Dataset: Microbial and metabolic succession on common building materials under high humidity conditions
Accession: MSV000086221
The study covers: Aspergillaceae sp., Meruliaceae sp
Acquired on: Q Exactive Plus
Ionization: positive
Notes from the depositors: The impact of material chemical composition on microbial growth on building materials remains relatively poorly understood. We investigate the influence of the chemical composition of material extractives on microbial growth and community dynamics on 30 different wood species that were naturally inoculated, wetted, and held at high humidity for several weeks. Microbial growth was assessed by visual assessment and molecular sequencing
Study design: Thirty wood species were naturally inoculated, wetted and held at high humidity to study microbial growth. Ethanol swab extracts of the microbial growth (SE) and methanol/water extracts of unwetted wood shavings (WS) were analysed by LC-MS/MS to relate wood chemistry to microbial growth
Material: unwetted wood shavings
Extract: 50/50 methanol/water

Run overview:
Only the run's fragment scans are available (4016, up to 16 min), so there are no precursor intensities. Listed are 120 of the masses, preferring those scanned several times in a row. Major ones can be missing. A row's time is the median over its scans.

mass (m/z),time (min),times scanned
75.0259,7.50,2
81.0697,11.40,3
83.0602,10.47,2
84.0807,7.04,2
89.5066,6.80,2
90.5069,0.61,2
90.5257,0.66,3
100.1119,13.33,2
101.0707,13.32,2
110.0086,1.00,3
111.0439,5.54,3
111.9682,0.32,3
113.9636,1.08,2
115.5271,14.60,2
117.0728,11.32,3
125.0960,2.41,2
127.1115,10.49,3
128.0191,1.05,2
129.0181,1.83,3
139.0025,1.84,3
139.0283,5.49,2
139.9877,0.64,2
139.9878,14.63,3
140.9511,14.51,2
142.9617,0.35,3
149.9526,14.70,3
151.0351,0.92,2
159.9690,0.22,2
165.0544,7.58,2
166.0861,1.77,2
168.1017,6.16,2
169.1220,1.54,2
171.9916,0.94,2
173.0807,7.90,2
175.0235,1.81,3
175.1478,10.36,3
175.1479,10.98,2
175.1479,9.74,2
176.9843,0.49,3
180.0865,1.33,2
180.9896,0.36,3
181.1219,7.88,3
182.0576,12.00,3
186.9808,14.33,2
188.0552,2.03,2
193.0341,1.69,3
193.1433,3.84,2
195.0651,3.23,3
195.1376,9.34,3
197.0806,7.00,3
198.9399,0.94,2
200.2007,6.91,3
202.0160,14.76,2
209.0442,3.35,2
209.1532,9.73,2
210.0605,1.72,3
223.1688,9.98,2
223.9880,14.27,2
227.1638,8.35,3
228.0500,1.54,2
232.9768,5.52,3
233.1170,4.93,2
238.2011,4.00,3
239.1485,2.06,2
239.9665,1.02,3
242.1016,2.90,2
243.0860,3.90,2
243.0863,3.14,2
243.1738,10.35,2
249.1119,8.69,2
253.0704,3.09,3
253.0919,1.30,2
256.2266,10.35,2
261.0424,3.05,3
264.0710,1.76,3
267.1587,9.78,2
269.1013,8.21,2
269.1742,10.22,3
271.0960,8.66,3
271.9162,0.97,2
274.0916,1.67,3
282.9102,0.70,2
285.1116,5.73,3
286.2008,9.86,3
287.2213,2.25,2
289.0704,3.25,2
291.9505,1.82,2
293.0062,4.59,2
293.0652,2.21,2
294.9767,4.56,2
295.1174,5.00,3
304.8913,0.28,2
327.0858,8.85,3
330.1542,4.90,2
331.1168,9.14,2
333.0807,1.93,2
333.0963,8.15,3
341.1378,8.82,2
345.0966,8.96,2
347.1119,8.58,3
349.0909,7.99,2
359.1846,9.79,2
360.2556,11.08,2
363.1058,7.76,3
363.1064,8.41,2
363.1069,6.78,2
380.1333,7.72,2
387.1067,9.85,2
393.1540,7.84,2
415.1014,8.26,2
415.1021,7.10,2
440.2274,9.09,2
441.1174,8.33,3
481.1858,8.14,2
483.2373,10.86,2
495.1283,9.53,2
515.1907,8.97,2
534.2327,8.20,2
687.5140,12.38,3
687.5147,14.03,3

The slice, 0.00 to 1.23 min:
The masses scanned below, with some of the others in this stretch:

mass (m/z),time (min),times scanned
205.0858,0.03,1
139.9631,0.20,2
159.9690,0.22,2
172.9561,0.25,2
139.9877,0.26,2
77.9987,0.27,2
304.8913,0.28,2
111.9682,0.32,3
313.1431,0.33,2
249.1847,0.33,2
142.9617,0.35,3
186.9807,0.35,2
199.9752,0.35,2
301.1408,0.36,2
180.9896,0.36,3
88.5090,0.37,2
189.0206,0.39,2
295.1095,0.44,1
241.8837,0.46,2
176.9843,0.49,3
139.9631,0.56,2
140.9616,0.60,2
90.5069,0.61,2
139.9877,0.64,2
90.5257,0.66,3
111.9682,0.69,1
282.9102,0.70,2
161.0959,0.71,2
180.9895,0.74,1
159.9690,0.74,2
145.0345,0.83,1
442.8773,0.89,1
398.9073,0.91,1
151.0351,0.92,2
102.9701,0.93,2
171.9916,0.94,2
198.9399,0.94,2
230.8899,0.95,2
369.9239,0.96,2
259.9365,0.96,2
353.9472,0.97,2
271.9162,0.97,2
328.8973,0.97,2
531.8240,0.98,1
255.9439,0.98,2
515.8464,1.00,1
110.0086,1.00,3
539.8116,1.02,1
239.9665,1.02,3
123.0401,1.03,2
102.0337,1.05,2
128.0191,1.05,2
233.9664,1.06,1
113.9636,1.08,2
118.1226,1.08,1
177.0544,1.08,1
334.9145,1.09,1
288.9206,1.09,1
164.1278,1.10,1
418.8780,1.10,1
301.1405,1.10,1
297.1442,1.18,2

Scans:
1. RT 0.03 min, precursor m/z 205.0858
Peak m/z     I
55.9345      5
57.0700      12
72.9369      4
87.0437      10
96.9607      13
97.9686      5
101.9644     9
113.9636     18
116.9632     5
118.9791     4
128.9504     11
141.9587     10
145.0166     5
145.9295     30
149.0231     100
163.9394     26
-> Tentative composition C12H13O3+. Estimated probability 0.77.
Fragment ions:
- m/z 149.0231 C8H5O3+ (loss of C4H8)
- m/z 87.0437 C4H7O2+
- m/z 57.0700 C4H9+
Structure candidates for C12H14O4 [M+H-H2O]+, most likely first:
- Monobutyl phthalate, CCCCOC(=O)c1ccccc1C(=O)O 0.13
- other 0.87

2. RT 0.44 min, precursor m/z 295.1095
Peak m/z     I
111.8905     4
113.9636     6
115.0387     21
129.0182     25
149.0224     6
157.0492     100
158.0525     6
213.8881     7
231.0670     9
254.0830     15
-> Low-mass fragments fit 115.0387 C5H7O3+.

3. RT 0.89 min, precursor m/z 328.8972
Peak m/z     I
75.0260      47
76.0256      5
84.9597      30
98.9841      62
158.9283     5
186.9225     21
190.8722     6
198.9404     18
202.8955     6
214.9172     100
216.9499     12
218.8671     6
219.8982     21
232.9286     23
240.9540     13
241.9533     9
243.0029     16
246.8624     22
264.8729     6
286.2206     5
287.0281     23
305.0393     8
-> Reads as inorganic or metal-containing ion. Estimated probability 0.80.

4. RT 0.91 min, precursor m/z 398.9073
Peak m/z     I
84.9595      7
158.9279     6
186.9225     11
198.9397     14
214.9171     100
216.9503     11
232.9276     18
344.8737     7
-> Reads as inorganic or metal-containing ion. Estimated probability 0.80.

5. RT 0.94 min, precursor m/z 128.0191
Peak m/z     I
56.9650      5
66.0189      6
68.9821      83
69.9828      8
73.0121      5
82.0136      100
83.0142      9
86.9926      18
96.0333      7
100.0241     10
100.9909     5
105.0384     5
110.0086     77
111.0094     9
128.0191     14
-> Likely magnesium adduct ion: MgC3H6NO3+. Estimated probability 0.56.

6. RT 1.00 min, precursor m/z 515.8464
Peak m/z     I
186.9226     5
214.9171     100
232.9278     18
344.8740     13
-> Reads as inorganic or metal-containing ion. Estimated probability 0.80.

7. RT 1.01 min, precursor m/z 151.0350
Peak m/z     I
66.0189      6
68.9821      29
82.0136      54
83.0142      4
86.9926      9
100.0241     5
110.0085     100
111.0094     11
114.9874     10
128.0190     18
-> Tentative formulas, best first: C3H7N2O5+ 0.21.

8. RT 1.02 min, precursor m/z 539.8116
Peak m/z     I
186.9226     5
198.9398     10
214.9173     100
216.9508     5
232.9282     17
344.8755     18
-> Reads as inorganic or metal-containing ion. Estimated probability 0.65.

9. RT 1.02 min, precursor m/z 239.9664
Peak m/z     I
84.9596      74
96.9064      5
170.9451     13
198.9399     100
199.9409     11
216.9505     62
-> Reads as inorganic or metal-containing ion. Estimated probability 0.80.

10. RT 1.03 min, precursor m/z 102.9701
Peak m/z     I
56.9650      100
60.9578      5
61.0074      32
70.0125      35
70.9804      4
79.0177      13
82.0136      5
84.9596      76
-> Neutral losses: H2O to 84.9596, CH2O2 to 56.9650.

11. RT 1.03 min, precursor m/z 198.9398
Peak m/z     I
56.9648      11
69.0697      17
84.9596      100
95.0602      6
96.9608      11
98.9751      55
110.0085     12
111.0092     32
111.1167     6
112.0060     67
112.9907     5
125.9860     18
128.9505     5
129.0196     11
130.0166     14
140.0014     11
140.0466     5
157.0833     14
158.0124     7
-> Unassigned.

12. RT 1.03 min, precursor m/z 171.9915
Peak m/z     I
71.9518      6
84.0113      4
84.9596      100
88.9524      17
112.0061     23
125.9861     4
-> Reads as inorganic or metal-containing ion. Estimated probability 0.80.

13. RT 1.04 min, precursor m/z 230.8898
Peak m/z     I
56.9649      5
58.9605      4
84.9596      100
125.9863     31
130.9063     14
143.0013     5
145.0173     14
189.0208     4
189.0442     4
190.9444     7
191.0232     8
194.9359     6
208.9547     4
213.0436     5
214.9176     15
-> Reads as inorganic or metal-containing ion. This scan alone may not settle the call. Estimated probability 0.78.

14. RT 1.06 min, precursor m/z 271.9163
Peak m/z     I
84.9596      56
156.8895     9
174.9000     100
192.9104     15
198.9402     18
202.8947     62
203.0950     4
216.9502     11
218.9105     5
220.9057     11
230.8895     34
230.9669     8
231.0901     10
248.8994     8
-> Reads as inorganic or metal-containing ion. Estimated probability 0.80.

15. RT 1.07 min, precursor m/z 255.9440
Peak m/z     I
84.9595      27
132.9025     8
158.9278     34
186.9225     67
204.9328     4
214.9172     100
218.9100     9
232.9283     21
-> Reads as inorganic or metal-containing ion. Estimated probability 0.80.

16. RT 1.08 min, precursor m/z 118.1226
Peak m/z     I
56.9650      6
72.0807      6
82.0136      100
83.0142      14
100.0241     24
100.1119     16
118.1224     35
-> Ion formula C6H16NO+; adduct and structure open. Much of the strong signal is not assigned to this ion.

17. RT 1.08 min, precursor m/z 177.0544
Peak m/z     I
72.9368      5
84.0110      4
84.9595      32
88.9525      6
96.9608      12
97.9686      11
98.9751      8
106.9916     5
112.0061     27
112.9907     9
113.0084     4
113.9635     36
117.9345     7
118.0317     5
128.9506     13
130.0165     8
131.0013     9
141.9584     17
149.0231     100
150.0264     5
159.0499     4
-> Tentative composition C10H9O3+. This scan alone may not settle the call. Much of the strong signal is not assigned to this ion.

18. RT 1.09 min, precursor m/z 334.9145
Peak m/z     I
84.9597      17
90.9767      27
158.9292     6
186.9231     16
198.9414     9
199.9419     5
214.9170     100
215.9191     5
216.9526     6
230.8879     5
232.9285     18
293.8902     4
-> Reads as inorganic or metal-containing ion. Estimated probability 0.80.

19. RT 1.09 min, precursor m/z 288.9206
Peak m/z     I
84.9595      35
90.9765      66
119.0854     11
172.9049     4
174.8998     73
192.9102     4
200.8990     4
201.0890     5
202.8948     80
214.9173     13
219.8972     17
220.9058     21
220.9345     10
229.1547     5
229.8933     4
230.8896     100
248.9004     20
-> Reads as inorganic or metal-containing ion. Estimated probability 0.80.

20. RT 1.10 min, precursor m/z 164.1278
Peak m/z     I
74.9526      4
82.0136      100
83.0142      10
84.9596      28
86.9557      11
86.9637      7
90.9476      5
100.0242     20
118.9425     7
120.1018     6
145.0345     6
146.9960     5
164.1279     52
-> Tentative composition C7H18NO3+. Much of the strong signal is not assigned to this ion.

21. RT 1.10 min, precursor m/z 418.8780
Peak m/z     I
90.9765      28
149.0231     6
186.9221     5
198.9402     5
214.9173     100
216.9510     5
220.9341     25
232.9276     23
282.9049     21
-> Reads as inorganic or metal-containing ion. Estimated probability 0.80.

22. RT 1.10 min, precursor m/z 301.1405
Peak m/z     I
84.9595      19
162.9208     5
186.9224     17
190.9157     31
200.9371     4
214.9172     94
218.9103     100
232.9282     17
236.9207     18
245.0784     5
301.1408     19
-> Ion formula C16H22NaO4+; adduct and structure open. This ion alone may not settle the call. Much of the strong signal is not assigned to this ion.

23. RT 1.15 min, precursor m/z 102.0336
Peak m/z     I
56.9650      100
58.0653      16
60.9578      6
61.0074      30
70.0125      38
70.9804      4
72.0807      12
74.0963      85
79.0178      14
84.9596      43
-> Unknown.

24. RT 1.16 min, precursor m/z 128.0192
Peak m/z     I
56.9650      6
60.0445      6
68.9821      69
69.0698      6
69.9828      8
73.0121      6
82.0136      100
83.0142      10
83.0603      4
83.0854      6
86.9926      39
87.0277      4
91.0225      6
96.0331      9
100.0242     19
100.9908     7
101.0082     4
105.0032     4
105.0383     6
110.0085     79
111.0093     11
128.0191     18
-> Likely magnesium adduct ion: MgC3H6NO3+. Estimated probability 0.56.

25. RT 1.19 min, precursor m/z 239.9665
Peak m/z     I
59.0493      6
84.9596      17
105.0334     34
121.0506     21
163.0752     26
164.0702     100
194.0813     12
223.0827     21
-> Reads as inorganic or metal-containing ion. This scan alone may not settle the call. Estimated probability 0.78.

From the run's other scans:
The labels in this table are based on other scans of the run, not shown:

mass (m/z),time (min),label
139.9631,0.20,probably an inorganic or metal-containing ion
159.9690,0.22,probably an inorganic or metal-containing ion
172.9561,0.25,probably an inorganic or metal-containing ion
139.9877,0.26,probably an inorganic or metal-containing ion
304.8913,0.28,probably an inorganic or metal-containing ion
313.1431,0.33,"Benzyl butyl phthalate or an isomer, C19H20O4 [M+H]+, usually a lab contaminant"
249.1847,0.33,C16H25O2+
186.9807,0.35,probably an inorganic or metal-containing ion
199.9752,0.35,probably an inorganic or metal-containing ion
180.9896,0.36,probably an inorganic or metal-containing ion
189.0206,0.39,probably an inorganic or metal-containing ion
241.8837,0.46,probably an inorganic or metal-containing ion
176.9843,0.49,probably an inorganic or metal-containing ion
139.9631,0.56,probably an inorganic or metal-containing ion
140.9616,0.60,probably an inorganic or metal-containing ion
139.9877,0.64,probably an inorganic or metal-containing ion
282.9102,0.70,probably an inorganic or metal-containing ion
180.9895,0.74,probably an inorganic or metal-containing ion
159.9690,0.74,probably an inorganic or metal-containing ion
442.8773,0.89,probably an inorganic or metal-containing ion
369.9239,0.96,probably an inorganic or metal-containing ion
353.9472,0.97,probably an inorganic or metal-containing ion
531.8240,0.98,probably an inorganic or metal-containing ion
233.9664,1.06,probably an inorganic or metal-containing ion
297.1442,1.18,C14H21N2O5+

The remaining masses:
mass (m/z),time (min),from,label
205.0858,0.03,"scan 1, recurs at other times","tentatively C12H13O3+ (perhaps background, or a peak's tail)"
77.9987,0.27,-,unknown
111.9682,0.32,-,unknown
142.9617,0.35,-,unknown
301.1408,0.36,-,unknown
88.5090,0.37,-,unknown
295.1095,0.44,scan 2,unknown
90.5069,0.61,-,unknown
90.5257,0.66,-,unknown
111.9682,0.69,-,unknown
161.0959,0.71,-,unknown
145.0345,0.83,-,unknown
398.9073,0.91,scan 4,probably an inorganic or metal-containing ion
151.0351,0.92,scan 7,unknown
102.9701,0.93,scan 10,unknown
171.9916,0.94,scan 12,probably an inorganic or metal-containing ion
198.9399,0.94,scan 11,unknown
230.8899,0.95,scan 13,probably an inorganic or metal-containing ion
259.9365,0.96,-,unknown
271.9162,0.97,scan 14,probably an inorganic or metal-containing ion
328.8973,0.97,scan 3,probably an inorganic or metal-containing ion
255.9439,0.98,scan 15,probably an inorganic or metal-containing ion
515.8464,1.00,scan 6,probably an inorganic or metal-containing ion
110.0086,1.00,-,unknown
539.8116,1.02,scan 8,probably an inorganic or metal-containing ion
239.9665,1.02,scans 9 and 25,probably an inorganic or metal-containing ion
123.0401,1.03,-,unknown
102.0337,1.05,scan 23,unknown
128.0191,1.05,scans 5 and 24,probably a magnesium adduct ion
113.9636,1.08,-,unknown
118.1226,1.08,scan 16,probably C6H16NO+ (the spectrum may be mixed)
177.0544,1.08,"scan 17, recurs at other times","tentatively C10H9O3+ (the spectrum may be mixed) (perhaps background, or a peak's tail)"
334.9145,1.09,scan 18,probably an inorganic or metal-containing ion
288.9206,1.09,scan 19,probably an inorganic or metal-containing ion
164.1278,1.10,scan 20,tentatively C7H18NO3+ (the spectrum may be mixed)
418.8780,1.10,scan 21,probably an inorganic or metal-containing ion
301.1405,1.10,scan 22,probably C16H22NaO4+ (the spectrum may be mixed)